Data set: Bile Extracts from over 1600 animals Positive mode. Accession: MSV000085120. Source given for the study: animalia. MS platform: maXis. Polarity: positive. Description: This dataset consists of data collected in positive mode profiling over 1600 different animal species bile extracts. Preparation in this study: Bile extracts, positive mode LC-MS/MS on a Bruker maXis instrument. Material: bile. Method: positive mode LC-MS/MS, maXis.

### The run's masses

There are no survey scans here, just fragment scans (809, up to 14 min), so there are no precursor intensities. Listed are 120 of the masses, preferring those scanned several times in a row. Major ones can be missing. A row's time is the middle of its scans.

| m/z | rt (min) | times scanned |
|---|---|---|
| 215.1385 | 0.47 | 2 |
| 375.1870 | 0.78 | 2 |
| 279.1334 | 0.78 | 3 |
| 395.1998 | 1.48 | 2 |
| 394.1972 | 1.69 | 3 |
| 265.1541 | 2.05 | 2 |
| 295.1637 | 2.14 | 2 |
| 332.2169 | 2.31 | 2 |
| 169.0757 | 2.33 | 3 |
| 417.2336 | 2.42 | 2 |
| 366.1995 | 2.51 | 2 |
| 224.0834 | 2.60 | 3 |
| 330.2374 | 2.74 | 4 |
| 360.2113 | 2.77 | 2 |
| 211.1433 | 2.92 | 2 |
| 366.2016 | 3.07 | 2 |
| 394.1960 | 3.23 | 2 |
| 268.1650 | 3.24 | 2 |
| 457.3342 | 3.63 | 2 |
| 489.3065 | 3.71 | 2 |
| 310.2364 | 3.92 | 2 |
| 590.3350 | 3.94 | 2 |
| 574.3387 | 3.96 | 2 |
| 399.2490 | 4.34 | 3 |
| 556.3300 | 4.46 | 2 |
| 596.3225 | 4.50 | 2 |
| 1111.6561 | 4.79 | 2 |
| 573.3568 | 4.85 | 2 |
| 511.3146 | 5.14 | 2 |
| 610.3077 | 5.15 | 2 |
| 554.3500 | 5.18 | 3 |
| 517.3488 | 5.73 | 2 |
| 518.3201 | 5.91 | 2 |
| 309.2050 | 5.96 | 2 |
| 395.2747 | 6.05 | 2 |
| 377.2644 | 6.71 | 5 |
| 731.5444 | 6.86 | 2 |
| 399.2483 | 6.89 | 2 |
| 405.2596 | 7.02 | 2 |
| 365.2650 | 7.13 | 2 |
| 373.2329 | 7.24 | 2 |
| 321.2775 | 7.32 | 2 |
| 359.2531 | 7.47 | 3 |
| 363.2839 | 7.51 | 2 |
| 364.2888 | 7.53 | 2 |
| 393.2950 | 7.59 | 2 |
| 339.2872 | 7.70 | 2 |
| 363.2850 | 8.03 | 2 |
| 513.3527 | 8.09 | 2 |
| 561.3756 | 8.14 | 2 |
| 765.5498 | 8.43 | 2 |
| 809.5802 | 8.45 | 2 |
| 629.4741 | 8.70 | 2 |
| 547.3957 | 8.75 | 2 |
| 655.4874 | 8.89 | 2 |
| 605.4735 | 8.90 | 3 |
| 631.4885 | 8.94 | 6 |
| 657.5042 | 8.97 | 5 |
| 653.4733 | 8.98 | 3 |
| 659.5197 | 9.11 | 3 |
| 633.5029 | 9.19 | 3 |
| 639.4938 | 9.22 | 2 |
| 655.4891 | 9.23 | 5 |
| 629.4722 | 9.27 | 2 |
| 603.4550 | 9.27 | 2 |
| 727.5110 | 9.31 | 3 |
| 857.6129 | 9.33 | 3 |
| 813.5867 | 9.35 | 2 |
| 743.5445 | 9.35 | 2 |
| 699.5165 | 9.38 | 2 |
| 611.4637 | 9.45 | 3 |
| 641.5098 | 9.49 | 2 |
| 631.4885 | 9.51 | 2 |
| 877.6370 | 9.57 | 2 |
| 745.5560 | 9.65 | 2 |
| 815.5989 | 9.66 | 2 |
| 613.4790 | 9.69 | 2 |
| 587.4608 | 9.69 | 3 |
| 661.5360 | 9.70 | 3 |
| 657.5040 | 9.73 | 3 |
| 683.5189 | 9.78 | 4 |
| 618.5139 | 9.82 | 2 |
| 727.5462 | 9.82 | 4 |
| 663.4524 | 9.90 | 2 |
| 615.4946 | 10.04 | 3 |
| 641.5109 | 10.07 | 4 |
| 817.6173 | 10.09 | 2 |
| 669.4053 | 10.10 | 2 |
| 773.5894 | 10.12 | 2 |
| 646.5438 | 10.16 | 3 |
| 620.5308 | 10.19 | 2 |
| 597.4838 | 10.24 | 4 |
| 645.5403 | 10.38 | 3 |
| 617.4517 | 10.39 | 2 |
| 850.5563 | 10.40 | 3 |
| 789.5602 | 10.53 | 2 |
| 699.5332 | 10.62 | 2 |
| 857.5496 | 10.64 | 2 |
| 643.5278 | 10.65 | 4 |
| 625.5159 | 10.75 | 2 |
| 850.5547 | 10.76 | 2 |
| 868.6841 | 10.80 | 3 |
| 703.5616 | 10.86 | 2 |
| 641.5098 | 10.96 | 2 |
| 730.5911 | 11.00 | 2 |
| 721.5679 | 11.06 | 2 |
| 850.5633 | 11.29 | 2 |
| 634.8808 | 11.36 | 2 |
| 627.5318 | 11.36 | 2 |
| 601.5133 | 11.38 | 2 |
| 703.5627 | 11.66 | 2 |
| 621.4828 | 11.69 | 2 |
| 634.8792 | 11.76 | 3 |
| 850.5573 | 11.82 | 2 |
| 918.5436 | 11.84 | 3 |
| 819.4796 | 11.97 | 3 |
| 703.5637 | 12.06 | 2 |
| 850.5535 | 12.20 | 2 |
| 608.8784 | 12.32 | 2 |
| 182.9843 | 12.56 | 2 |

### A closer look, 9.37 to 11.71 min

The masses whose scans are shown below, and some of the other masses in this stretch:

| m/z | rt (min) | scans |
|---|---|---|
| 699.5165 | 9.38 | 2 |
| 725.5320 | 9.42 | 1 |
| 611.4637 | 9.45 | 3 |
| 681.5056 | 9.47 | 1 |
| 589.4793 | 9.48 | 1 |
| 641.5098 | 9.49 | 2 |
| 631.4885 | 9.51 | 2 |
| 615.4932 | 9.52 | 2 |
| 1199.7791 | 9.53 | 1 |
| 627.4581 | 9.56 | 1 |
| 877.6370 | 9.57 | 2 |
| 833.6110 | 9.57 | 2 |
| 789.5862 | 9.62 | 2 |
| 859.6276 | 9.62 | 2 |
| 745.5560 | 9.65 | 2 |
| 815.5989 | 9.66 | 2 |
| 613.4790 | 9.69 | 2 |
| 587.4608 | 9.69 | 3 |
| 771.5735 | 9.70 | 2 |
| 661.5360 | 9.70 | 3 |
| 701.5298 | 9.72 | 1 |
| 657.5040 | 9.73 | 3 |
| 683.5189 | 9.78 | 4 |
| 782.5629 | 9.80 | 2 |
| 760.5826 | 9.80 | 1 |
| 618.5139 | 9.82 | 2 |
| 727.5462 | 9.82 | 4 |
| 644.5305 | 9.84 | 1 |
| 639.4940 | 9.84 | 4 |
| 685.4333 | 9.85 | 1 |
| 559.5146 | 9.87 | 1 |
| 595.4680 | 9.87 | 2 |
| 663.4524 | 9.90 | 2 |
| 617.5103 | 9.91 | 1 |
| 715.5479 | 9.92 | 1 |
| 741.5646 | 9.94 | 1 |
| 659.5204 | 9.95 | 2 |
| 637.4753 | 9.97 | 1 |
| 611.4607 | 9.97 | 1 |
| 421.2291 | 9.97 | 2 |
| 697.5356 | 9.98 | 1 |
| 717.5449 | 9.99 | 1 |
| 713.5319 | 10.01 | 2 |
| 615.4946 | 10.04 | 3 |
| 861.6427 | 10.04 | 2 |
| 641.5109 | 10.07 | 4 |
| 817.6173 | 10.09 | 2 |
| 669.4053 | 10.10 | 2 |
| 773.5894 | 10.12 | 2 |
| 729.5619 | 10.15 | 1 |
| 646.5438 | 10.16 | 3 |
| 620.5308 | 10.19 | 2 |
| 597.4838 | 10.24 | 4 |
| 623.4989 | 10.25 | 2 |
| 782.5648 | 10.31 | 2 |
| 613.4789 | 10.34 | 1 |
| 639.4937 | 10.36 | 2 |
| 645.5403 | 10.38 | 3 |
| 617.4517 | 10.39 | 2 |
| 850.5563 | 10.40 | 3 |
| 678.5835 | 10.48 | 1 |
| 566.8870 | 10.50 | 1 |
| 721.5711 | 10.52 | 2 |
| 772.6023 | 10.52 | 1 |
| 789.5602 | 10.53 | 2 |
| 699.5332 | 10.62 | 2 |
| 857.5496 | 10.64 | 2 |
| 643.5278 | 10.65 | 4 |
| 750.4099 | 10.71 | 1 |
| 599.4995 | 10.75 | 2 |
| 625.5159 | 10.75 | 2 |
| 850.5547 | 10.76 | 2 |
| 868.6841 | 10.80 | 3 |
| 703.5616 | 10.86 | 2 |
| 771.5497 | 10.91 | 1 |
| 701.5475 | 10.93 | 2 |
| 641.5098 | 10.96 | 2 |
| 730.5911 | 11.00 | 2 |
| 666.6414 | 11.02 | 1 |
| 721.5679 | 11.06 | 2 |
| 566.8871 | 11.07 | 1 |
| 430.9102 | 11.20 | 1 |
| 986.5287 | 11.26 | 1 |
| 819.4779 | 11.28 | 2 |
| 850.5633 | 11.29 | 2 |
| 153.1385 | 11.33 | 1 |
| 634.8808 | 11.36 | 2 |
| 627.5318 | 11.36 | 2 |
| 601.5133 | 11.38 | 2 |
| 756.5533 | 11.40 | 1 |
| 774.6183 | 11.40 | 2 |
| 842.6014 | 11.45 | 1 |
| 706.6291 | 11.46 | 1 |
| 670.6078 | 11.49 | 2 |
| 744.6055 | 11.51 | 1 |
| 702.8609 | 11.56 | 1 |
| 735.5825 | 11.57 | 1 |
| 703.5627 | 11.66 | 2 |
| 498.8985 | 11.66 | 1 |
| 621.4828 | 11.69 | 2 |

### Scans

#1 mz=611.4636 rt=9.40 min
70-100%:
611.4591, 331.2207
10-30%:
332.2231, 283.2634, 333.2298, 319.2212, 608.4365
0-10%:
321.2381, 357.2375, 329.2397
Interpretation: Likely formula C37H64O5 ([M+Na]+, ion C37H64NaO5+). This scan alone may not settle the call.
Peak formulas, by exact mass: 283.2634: C18H35O2+; 319.2212: C18H32NaO3+; 321.2381: C18H34NaO3+; 331.2207: C19H32NaO3+; 357.2375: C21H34NaO3+; 611.4591: C37H64NaO5+ precursor

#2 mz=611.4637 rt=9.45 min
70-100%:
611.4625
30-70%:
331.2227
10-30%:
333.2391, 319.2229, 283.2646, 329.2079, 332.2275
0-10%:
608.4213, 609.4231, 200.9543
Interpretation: Ion formula probably C37H64NaO5+.
Peak formulas, by exact mass: 319.2229: C18H32NaO3+; 331.2227: C19H32NaO3+; 611.4625: C37H64NaO5+ precursor

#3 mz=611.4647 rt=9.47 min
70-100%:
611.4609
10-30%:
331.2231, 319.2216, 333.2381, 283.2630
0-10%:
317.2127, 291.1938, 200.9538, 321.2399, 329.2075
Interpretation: Ion formula probably C39H63O5+. This scan alone may not settle the call.

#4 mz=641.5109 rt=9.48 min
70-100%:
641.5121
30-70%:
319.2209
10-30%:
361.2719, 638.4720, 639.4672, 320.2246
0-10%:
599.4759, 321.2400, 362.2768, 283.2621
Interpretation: Ion formula probably C41H69O5+. This scan alone may not settle the call.

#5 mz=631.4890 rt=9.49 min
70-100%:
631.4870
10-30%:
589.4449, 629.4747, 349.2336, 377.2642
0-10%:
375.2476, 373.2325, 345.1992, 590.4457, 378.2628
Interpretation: Ion formula probably C37H68NaO6+.
Peak formulas, by exact mass: 373.2325: C21H34NaO4+; 375.2476: C21H36NaO4+; 589.4449: C34H62NaO6+ (loss of C3H6); 631.4870: C37H68NaO6+ precursor

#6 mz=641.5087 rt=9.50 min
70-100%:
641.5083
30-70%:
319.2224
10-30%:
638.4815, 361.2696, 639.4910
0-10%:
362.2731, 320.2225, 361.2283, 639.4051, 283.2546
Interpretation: Ion formula probably C41H69O5+. This scan alone may not settle the call.

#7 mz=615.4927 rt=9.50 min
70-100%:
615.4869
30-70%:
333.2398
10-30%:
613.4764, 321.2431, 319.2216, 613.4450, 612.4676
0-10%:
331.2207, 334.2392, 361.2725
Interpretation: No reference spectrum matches. Formula candidates: C34H67N2O7+ 0.23.

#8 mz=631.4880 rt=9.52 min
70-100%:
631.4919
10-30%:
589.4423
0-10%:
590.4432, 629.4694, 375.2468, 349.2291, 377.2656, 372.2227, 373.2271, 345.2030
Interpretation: Ion formula probably C37H68NaO6+.
Peak formulas, by exact mass: 375.2468: C21H36NaO4+; 589.4423: C34H62NaO6+ (loss of C3H6); 631.4919: C37H68NaO6+ precursor

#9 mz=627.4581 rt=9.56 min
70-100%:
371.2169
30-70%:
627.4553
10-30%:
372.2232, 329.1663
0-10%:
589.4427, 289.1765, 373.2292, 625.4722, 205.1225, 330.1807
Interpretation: Ion formula probably C37H64NaO6+.
Peak formulas, by exact mass: 205.1225: C13H17O2+; 371.2169: C21H32NaO4+; 627.4553: C37H64NaO6+ precursor

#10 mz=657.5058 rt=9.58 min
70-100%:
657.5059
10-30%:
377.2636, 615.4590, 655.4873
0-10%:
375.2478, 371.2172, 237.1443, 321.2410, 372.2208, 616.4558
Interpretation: Ion formula probably C39H70NaO6+. This scan alone may not settle the call.
Peak formulas, by exact mass: 237.1443: C12H22NaO3+; 371.2172: C21H32NaO4+; 375.2478: C21H36NaO4+; 377.2636: C21H38NaO4+; 615.4590: C36H64NaO6+ (loss of C3H6); 657.5059: C39H70NaO6+ precursor

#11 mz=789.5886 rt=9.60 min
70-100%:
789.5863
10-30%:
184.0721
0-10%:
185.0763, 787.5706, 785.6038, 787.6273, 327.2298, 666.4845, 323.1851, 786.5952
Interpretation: Likely formula C46H81N2O6P ([M+H]+, ion C46H82N2O6P+). Likely class: Sphingolipids.
Peak formulas, by exact mass: 184.0721: C5H15NO4P+; 666.4845: C38H69NO6P+; 789.5863: C46H82N2O6P+ precursor

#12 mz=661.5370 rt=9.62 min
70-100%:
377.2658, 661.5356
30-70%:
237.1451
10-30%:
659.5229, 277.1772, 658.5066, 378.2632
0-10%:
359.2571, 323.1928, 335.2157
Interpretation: Likely formula C41H72O6 ([M+H]+, ion C41H73O6+).
Peak formulas, by exact mass: 277.1772: C17H25O3+; 359.2571: C23H35O3+; 377.2658: C23H37O4+; 661.5356: C41H73O6+ precursor

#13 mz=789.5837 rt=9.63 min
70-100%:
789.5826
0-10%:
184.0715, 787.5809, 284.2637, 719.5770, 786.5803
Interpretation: Tentatively the lipid SM 41:7;O2 (C46H81N2O6P, [M+H]+).
Peak formulas, by exact mass: 184.0715: C5H15NO4P+; 719.5770: C43H80N2O4P+ (loss of C3H2O2)

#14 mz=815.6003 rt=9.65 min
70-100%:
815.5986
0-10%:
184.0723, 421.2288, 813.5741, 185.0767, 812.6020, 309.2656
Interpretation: Probably SM 43:8;O2, C48H83N2O6P, as [M+H]+.
Peak formulas, by exact mass: 184.0723: C5H15NO4P+; 815.5986: C48H84N2O6P+ precursor

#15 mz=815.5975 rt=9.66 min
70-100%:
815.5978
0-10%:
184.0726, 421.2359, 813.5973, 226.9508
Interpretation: Tentatively the lipid SM 43:8;O2 (C48H83N2O6P, [M+H]+). This scan alone may not settle the call.
Peak formulas, by exact mass: 184.0726: C5H15NO4P+; 815.5978: C48H84N2O6P+ precursor

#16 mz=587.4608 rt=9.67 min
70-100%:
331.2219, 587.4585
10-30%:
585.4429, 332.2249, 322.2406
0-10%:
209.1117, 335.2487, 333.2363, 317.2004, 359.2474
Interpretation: Likely formula C35H64O5 ([M+Na]+, ion C35H64NaO5+).
Peak formulas, by exact mass: 331.2219: C19H32NaO3+; 587.4585: C35H64NaO5+ precursor

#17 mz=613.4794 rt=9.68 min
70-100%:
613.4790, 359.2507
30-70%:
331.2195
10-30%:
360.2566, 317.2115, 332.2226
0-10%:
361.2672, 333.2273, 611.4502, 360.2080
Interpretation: Ion formula probably C37H66NaO5+. This scan alone may not settle the call. Much of the strong signal is not assigned to this ion.

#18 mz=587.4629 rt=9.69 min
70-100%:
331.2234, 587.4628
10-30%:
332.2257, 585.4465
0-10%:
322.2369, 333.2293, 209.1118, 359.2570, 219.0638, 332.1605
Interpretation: Likely formula C35H64O5 ([M+Na]+, ion C35H64NaO5+).
Peak formulas, by exact mass: 331.2234: C19H32NaO3+; 587.4628: C35H64NaO5+ precursor

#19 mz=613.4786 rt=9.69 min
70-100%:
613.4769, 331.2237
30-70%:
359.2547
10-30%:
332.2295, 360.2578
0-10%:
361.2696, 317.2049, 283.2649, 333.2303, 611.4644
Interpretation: Ion formula probably C37H66NaO5+. This scan alone may not settle the call.

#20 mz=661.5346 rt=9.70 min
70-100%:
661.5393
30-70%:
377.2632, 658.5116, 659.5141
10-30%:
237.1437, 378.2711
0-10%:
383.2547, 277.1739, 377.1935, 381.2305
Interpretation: Ion formula probably C41H73O6+. This scan alone may not settle the call.

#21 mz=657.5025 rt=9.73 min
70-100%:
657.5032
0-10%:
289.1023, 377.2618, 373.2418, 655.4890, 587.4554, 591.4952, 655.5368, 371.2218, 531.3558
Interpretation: Ion formula probably C39H70NaO6+.

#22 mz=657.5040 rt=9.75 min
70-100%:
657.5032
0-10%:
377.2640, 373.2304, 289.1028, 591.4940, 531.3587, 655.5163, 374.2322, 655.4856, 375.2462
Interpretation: Likely formula C39H70O6 ([M+Na]+, ion C39H70NaO6+).

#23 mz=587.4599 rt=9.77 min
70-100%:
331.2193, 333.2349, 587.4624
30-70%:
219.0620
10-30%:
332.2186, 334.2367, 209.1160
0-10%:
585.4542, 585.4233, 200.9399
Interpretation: Ion formula probably C35H64NaO5+. This scan alone may not settle the call. Much of the strong signal is not assigned to this ion.

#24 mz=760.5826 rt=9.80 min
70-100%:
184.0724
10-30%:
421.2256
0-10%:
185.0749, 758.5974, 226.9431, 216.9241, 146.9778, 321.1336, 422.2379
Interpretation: Probably PC 34:1, C42H82NO8P, as [M+H]+. This ion alone may not settle the call.
Peak formulas, by exact mass: 184.0724: C5H15NO4P+

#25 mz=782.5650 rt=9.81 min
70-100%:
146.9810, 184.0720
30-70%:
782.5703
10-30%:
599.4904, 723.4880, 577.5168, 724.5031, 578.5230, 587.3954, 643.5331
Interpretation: Likely formula C42H82NO8P ([M+Na]+, ion C42H82NNaO8P+). Likely class: Glycerophospholipids.
Peak formulas, by exact mass: 146.9810: C2H5NaO4P+; 643.5331: C36H77NaO5P+; 723.4880: C39H73NaO8P+ (loss of C3H9N); 782.5703: C42H82NNaO8P+ precursor

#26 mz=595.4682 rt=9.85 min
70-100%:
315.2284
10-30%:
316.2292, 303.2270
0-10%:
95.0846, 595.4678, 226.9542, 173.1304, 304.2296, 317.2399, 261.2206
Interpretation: Likely formula C37H64O4 ([M+Na]+, ion C37H64NaO4+). Likely class: Fatty Acyls.
Peak formulas, by exact mass: 95.0846: C7H11+; 303.2270: C18H32NaO2+; 595.4678: C37H64NaO4+ precursor
Chance of each structure for C37H64O4 [M+Na]+: CCCCCC=CCC=CCCCCCCCC(=O)OC(C=CCC=CCCCCCC)CCCCCCC(=O)O, p=21%; CCCCCC=CCC=CCCCCCCCC(=O)OC(C=CC=CCCCCCCCC(=O)OC)CCCCC (in silico), p=4%; octadeca-9,12-dienoyloxymethyl octadeca-9,12-dienoate, CCCCCC=CCC=CCCCCCCCC(=O)OCOC(=O)CCCCCCCC=CCC=CCCCCC, p=4%; not listed, p=71%

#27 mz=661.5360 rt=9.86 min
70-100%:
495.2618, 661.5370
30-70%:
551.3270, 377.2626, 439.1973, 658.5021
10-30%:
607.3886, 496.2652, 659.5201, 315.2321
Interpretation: Ion formula probably C41H73O6+. Much of the strong signal is not assigned to this ion.

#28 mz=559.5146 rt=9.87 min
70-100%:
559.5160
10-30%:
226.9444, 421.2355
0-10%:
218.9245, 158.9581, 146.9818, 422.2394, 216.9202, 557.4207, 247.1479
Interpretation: Likely inorganic or metal-containing ion. This scan alone may not settle the call.

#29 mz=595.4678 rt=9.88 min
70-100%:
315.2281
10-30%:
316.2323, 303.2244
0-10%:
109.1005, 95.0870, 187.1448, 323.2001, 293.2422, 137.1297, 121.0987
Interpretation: Likely formula C37H64O4 ([M+Na]+, ion C37H64NaO4+). Likely class: Fatty Acyls.
Peak formulas, by exact mass: 109.1005: C8H13+; 293.2422: C17H34NaO2+
Chance of each structure for C37H64O4 [M+Na]+: CCCCCC=CCC=CCCCCCCCC(=O)OC(C=CCC=CCCCCCC)CCCCCCC(=O)O, p=21%; CCCCCC=CCC=CCCCCCCCC(=O)OC(C=CC=CCCCCCCCC(=O)OC)CCCCC (in silico), p=4%; octadeca-9,12-dienoyloxymethyl octadeca-9,12-dienoate, CCCCCC=CCC=CCCCCCCCC(=O)OCOC(=O)CCCCCCCC=CCC=CCCCCC, p=4%; not listed, p=71%

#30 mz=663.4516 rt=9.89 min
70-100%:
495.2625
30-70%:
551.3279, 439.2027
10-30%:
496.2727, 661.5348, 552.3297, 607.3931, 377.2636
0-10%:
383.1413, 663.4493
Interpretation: Likely Tris(2,4-di-tert-butylphenyl)phosphate, CC(C)(C)c1ccc(OP(=O)(Oc2ccc(C(C)(C)C)cc2C(C)(C)C)Oc2ccc(C(C)(C)C)cc2C(C)(C)C)c(C(C)(C)C)c1 (C42H63O4P, [M+H]+). Likely class: Organic phosphoric acids and derivatives.
Peak formulas, by exact mass: 383.1413: C22H24O4P+; 439.2027: C26H32O4P+; 495.2625: C30H40O4P+; 551.3279: C34H48O4P+; 607.3931: C38H56O4P+ (loss of C4H8); 663.4493: C42H64O4P+ precursor
Chance of each structure for C42H63O4P [M+H]+: Tris(2,4-di-tert-butylphenyl)phosphate, CC(C)(C)c1ccc(OP(=O)(Oc2ccc(C(C)(C)C)cc2C(C)(C)C)Oc2ccc(C(C)(C)C)cc2C(C)(C)C)c(C(C)(C)C)c1, p=81%; not listed, p=19%

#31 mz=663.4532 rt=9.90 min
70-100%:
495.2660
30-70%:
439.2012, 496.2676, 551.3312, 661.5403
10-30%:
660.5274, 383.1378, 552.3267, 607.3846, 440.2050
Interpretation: Likely Tris(2,4-di-tert-butylphenyl)phosphate, CC(C)(C)c1ccc(OP(=O)(Oc2ccc(C(C)(C)C)cc2C(C)(C)C)Oc2ccc(C(C)(C)C)cc2C(C)(C)C)c(C(C)(C)C)c1 (C42H63O4P, [M+H]+).

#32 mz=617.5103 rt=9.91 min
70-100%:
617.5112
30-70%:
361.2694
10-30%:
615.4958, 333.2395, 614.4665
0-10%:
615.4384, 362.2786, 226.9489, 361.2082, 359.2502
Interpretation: Ion formula probably C39H69O5+.

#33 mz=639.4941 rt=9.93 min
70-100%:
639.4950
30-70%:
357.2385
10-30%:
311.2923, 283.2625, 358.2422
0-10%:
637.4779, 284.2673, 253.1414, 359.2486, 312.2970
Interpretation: Ion formula probably C41H67O5+.
Peak formulas, by exact mass: 253.1414: C14H21O4+; 283.2625: C18H35O2+; 311.2923: C20H39O2+; 357.2385: C23H33O3+; 639.4950: C41H67O5+ precursor

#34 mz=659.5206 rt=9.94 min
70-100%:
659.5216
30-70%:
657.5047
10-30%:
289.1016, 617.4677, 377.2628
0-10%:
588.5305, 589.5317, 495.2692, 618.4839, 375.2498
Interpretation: Ion formula probably C39H72NaO6+. This spectrum alone may not be enough to confirm it.

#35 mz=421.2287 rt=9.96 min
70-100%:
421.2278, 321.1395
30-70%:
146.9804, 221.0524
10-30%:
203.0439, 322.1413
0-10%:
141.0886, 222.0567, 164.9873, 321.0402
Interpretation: Ion formula C18H39NaO7P+; adduct and structure open. Likely class: Organic phosphoric acids and derivatives.
Peak formulas, by exact mass: 141.0886: C6H14NaO2+; 146.9804: C2H5NaO4P+; 203.0439: C6H13NaO4P+; 421.2278: C18H39NaO7P+ precursor

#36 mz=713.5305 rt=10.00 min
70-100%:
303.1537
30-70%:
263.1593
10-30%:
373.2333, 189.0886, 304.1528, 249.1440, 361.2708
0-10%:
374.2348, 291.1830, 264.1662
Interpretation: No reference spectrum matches. Formula candidates: C39H73N2O9+ 0.11.

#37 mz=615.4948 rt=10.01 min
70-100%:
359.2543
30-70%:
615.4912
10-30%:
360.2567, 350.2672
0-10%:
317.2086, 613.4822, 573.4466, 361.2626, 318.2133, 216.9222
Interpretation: Ion formula probably C37H68NaO5+.
Peak formulas, by exact mass: 359.2543: C21H36NaO3+; 573.4466: C34H62NaO5+ (loss of C3H6); 615.4912: C37H68NaO5+ precursor

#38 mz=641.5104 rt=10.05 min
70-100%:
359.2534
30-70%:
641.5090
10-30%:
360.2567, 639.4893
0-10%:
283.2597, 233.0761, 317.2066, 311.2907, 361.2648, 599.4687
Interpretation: C35H64F3N6O+ fits the precursor's mass; [M+H]+ of C35H63F3N6O. Structure not assigned.
Peak formulas, by exact mass: 283.2597: C14H31N6+; 311.2907: C16H35N6+; 359.2534: C21H34F3O+; 361.2648: C22H34FN2O+; 641.5090: C35H64F3N6O+ precursor

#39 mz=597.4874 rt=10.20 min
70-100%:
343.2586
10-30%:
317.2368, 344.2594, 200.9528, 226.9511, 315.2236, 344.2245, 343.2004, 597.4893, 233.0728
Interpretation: Ion formula probably C37H66NaO4+. This scan alone may not settle the call. Much of the strong signal is not assigned to this ion.

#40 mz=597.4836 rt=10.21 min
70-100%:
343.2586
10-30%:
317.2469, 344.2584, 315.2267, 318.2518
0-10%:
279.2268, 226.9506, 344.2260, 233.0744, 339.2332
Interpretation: Ion formula probably C37H66NaO4+. This scan alone may not settle the call.
Peak formulas, by exact mass: 279.2268: C16H32NaO2+; 315.2267: C19H32NaO2+; 317.2469: C21H33O2+; 343.2586: C21H36NaO2+
Chance of each structure for C37H66O4 [M+Na]+: 8-[(Z)-octadec-9-enoyl]oxynonadeca-9,12-dienoic acid, CCCCCCC=CCC=CC(CCCCCCC(=O)O)OC(=O)CCCCCCCC=CCCCCCCCC, p=14%; not listed, p=86%

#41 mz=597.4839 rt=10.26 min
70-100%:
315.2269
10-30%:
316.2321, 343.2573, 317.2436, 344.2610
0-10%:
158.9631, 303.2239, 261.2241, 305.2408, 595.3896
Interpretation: Ion formula probably C37H66NaO4+. This scan alone may not settle the call.
Peak formulas, by exact mass: 315.2269: C19H32NaO2+; 317.2436: C19H34NaO2+; 343.2573: C21H36NaO2+
Chance of each structure for C37H66O4 [M+Na]+: 8-[(Z)-octadec-9-enoyl]oxynonadeca-9,12-dienoic acid, CCCCCCC=CCC=CC(CCCCCCC(=O)O)OC(=O)CCCCCCCC=CCCCCCCCC, p=14%; not listed, p=86%

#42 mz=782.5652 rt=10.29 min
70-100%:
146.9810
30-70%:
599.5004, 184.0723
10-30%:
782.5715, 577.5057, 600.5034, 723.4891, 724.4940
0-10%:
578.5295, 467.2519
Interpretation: Likely formula C42H82NO8P ([M+Na]+, ion C42H82NNaO8P+). Likely class: Glycerophospholipids.
Peak formulas, by exact mass: 146.9810: C2H5NaO4P+; 467.2519: C23H41NaO6P+; 600.5034: C33H72NNaO4P+; 723.4891: C39H73NaO8P+ (loss of C3H9N); 782.5715: C42H82NNaO8P+ precursor

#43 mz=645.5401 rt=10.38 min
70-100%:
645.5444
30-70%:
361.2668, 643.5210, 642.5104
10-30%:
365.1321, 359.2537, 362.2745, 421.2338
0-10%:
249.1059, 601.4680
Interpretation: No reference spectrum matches. Formula candidates: C36H73N2O7+ 0.10.

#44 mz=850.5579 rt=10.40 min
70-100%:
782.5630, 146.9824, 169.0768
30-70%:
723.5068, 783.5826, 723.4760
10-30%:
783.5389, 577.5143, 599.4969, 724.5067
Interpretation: Ion formula probably C45H82NNaO10P+. This ion alone may not settle the call.

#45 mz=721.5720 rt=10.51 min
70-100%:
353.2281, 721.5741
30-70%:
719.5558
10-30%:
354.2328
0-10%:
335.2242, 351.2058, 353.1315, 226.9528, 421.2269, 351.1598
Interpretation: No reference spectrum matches. Formula candidates: C42H77N2O7+ 0.16.

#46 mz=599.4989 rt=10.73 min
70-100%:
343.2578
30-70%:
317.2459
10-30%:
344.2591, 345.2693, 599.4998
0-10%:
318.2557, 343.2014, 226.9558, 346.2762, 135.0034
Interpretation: Likely formula C37H68O4 ([M+Na]+, ion C37H68NaO4+). This scan alone may not settle the call.
Peak formulas, by exact mass: 343.2578: C21H36NaO2+; 599.4998: C37H68NaO4+ precursor
Chance of each structure for C37H68O4 [M+Na]+: 8-[(Z)-octadec-9-enoyl]oxynonadec-9-enoic acid, CCCCCCCCC=CCCCCCCCC(=O)OC(C=CCCCCCCCCC)CCCCCCC(=O)O, p=16%; methyl (Z,12R)-12-[(Z)-octadec-9-enoyl]oxyoctadec-9-enoate, CCCCCCCCC=CCCCCCCCC(=O)OC(CC=CCCCCCCCC(=O)OC)CCCCCC, p=7%; 9-[(9Z,12Z)-nonadeca-9,12-dienoyl]oxyoctadecanoic acid, CCCCCCC=CCC=CCCCCCCCC(=O)OC(CCCCCCCCC)CCCCCCCC(=O)O, p=4%; not listed, p=73%

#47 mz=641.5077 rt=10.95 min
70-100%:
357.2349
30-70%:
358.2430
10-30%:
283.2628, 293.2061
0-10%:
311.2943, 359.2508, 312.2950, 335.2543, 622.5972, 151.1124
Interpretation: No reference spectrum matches. Formula candidates: C36H69N2O7+ 0.26.

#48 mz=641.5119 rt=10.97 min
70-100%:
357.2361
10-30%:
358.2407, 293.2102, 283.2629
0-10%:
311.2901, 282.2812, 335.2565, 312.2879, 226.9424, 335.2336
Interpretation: Likely formula C39H70O5 ([M+Na]+, ion C39H70NaO5+). Likely class: Glycerolipids.
Peak formulas, by exact mass: 283.2629: C18H35O2+; 293.2102: C18H29O3+; 357.2361: C21H34NaO3+

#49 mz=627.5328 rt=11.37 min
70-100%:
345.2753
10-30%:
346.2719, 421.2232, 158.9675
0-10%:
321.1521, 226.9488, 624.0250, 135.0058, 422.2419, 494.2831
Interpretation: Ion formula probably C41H71O4+.
Peak formulas, by exact mass: 345.2753: C23H37O2+

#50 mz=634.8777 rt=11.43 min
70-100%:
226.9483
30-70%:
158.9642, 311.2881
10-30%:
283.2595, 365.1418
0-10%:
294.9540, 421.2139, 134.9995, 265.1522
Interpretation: Likely salt cluster ion.

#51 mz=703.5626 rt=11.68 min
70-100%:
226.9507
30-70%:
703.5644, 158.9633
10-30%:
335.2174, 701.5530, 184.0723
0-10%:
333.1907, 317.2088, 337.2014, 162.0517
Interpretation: Ion formula probably C45H76NaO4+. This scan alone may not settle the call. Much of the strong signal is not assigned to this ion.

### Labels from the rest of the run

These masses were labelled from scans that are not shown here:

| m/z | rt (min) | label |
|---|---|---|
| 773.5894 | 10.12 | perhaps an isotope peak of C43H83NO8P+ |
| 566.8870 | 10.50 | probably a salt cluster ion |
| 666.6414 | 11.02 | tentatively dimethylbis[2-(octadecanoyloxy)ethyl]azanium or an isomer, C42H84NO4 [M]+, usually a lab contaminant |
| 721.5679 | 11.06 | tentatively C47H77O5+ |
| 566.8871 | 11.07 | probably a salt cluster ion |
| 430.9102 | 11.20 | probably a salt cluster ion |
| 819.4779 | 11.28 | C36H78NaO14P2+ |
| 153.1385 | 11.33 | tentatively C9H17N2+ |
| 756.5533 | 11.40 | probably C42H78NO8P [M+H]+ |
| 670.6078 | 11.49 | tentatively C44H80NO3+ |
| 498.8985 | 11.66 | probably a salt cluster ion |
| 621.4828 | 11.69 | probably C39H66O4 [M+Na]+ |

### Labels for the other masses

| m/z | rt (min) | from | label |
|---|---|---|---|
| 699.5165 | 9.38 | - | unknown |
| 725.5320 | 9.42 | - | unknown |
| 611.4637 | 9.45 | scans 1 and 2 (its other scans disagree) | probably C37H64O5 [M+Na]+ |
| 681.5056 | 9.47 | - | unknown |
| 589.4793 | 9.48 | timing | probably [M+H]+ of the molecule that gives 611.4637 (C37H64O5) |
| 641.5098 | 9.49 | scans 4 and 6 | tentatively C41H69O5+ |
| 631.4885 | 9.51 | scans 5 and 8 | tentatively C37H68NaO6+ |
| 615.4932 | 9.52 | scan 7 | unknown |
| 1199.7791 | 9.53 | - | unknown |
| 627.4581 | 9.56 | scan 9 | tentatively C37H64NaO6+ |
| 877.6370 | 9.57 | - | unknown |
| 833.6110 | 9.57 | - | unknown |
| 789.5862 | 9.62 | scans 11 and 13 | tentatively SM 41:7;O2, C46H81N2O6P [M+H]+ |
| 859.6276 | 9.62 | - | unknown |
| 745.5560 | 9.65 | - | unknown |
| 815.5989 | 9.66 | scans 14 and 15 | likely SM 43:8;O2, C48H83N2O6P [M+H]+ |
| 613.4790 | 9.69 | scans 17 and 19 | tentatively C37H66NaO5+ (the spectrum may be mixed) |
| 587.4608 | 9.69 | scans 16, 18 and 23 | probably C35H64O5 [M+Na]+ |
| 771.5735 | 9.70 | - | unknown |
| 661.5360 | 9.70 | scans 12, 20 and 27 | probably C41H72O6 [M+H]+ |
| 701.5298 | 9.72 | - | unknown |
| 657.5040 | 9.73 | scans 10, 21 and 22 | probably C39H70O6 [M+Na]+ |
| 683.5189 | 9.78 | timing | probably [M+Na]+ of the molecule that gives 661.5360 (C41H72O6) |
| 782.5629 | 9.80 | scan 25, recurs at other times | probably C42H82NO8P [M+Na]+ (perhaps background, or a peak's tail) |
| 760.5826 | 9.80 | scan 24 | likely PC 34:1, C42H82NO8P [M+H]+ |
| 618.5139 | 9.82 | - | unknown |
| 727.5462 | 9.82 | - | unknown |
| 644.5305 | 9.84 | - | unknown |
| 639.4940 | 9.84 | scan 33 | tentatively C41H67O5+ |
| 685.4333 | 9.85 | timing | probably [M+Na]+ of the molecule that gives 663.4524 (likely Tris(2,4-di-tert-butylphenyl)phosphate), usually a lab contaminant |
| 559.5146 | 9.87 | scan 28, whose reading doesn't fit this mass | unknown |
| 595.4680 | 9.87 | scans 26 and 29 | probably C37H64O4 [M+Na]+ |
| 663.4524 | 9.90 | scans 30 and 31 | likely Tris(2,4-di-tert-butylphenyl)phosphate, C42H63O4P [M+H]+, usually a lab contaminant |
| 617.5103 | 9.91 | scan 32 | tentatively C39H69O5+ |
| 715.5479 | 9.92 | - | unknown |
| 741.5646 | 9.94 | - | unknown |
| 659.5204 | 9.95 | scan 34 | tentatively C39H72NaO6+ |
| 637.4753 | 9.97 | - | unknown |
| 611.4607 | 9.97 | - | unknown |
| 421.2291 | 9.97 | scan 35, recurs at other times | C18H39NaO7P+ (perhaps background, or a peak's tail) |
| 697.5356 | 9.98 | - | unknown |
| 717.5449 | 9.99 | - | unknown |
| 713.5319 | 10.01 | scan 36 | unknown |
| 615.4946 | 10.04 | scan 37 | tentatively C37H68NaO5+ |
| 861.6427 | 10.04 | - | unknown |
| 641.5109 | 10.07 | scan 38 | probably C35H63F3N6O [M+H]+ |
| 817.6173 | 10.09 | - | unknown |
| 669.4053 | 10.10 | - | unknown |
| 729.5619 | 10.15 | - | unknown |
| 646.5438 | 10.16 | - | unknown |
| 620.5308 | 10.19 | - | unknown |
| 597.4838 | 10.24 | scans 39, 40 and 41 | tentatively C37H66NaO4+ (the spectrum may be mixed) |
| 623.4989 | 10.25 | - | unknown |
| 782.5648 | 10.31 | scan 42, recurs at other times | probably C42H82NO8P [M+Na]+ (perhaps background, or a peak's tail) |
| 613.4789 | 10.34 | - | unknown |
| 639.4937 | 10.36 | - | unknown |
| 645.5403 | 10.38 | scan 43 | unknown |
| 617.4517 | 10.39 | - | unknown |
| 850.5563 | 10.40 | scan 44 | tentatively C45H82NNaO10P+ |
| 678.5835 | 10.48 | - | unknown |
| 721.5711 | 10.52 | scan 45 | unknown |
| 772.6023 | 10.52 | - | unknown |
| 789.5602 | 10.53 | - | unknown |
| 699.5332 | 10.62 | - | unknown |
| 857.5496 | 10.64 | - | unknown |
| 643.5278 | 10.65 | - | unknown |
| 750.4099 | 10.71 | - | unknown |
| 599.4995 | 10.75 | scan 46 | probably C37H68O4 [M+Na]+ |
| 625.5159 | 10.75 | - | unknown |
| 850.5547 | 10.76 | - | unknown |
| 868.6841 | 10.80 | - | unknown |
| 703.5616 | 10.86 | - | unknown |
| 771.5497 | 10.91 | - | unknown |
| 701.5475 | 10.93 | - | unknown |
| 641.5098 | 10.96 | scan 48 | probably C39H70O5 [M+Na]+ |
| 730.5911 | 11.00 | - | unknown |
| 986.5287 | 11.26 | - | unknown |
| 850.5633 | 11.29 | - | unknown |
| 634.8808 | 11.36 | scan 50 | probably a salt cluster ion |
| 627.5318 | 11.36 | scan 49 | tentatively C41H71O4+ |
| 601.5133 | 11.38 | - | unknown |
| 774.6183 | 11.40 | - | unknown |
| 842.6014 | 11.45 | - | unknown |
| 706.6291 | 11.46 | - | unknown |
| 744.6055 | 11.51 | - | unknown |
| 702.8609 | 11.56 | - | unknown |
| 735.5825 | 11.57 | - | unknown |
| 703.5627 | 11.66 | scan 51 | tentatively C45H76NaO4+ (the spectrum may be mixed) |

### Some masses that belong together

- At 9.45 min, 2 masses probably come from one molecule, C37H64O5: 611.4637 [M+Na]+ and 589.4793 [M+H]+.
- At 9.70 min, 2 masses probably come from one molecule, C41H72O6: 661.5360 [M+H]+ and 683.5189 [M+Na]+.
- At 9.90 min, 2 masses probably come from one molecule, likely Tris(2,4-di-tert-butylphenyl)phosphate (C42H63O4P), usually a lab contaminant: 663.4524 [M+H]+ and 685.4333 [M+Na]+.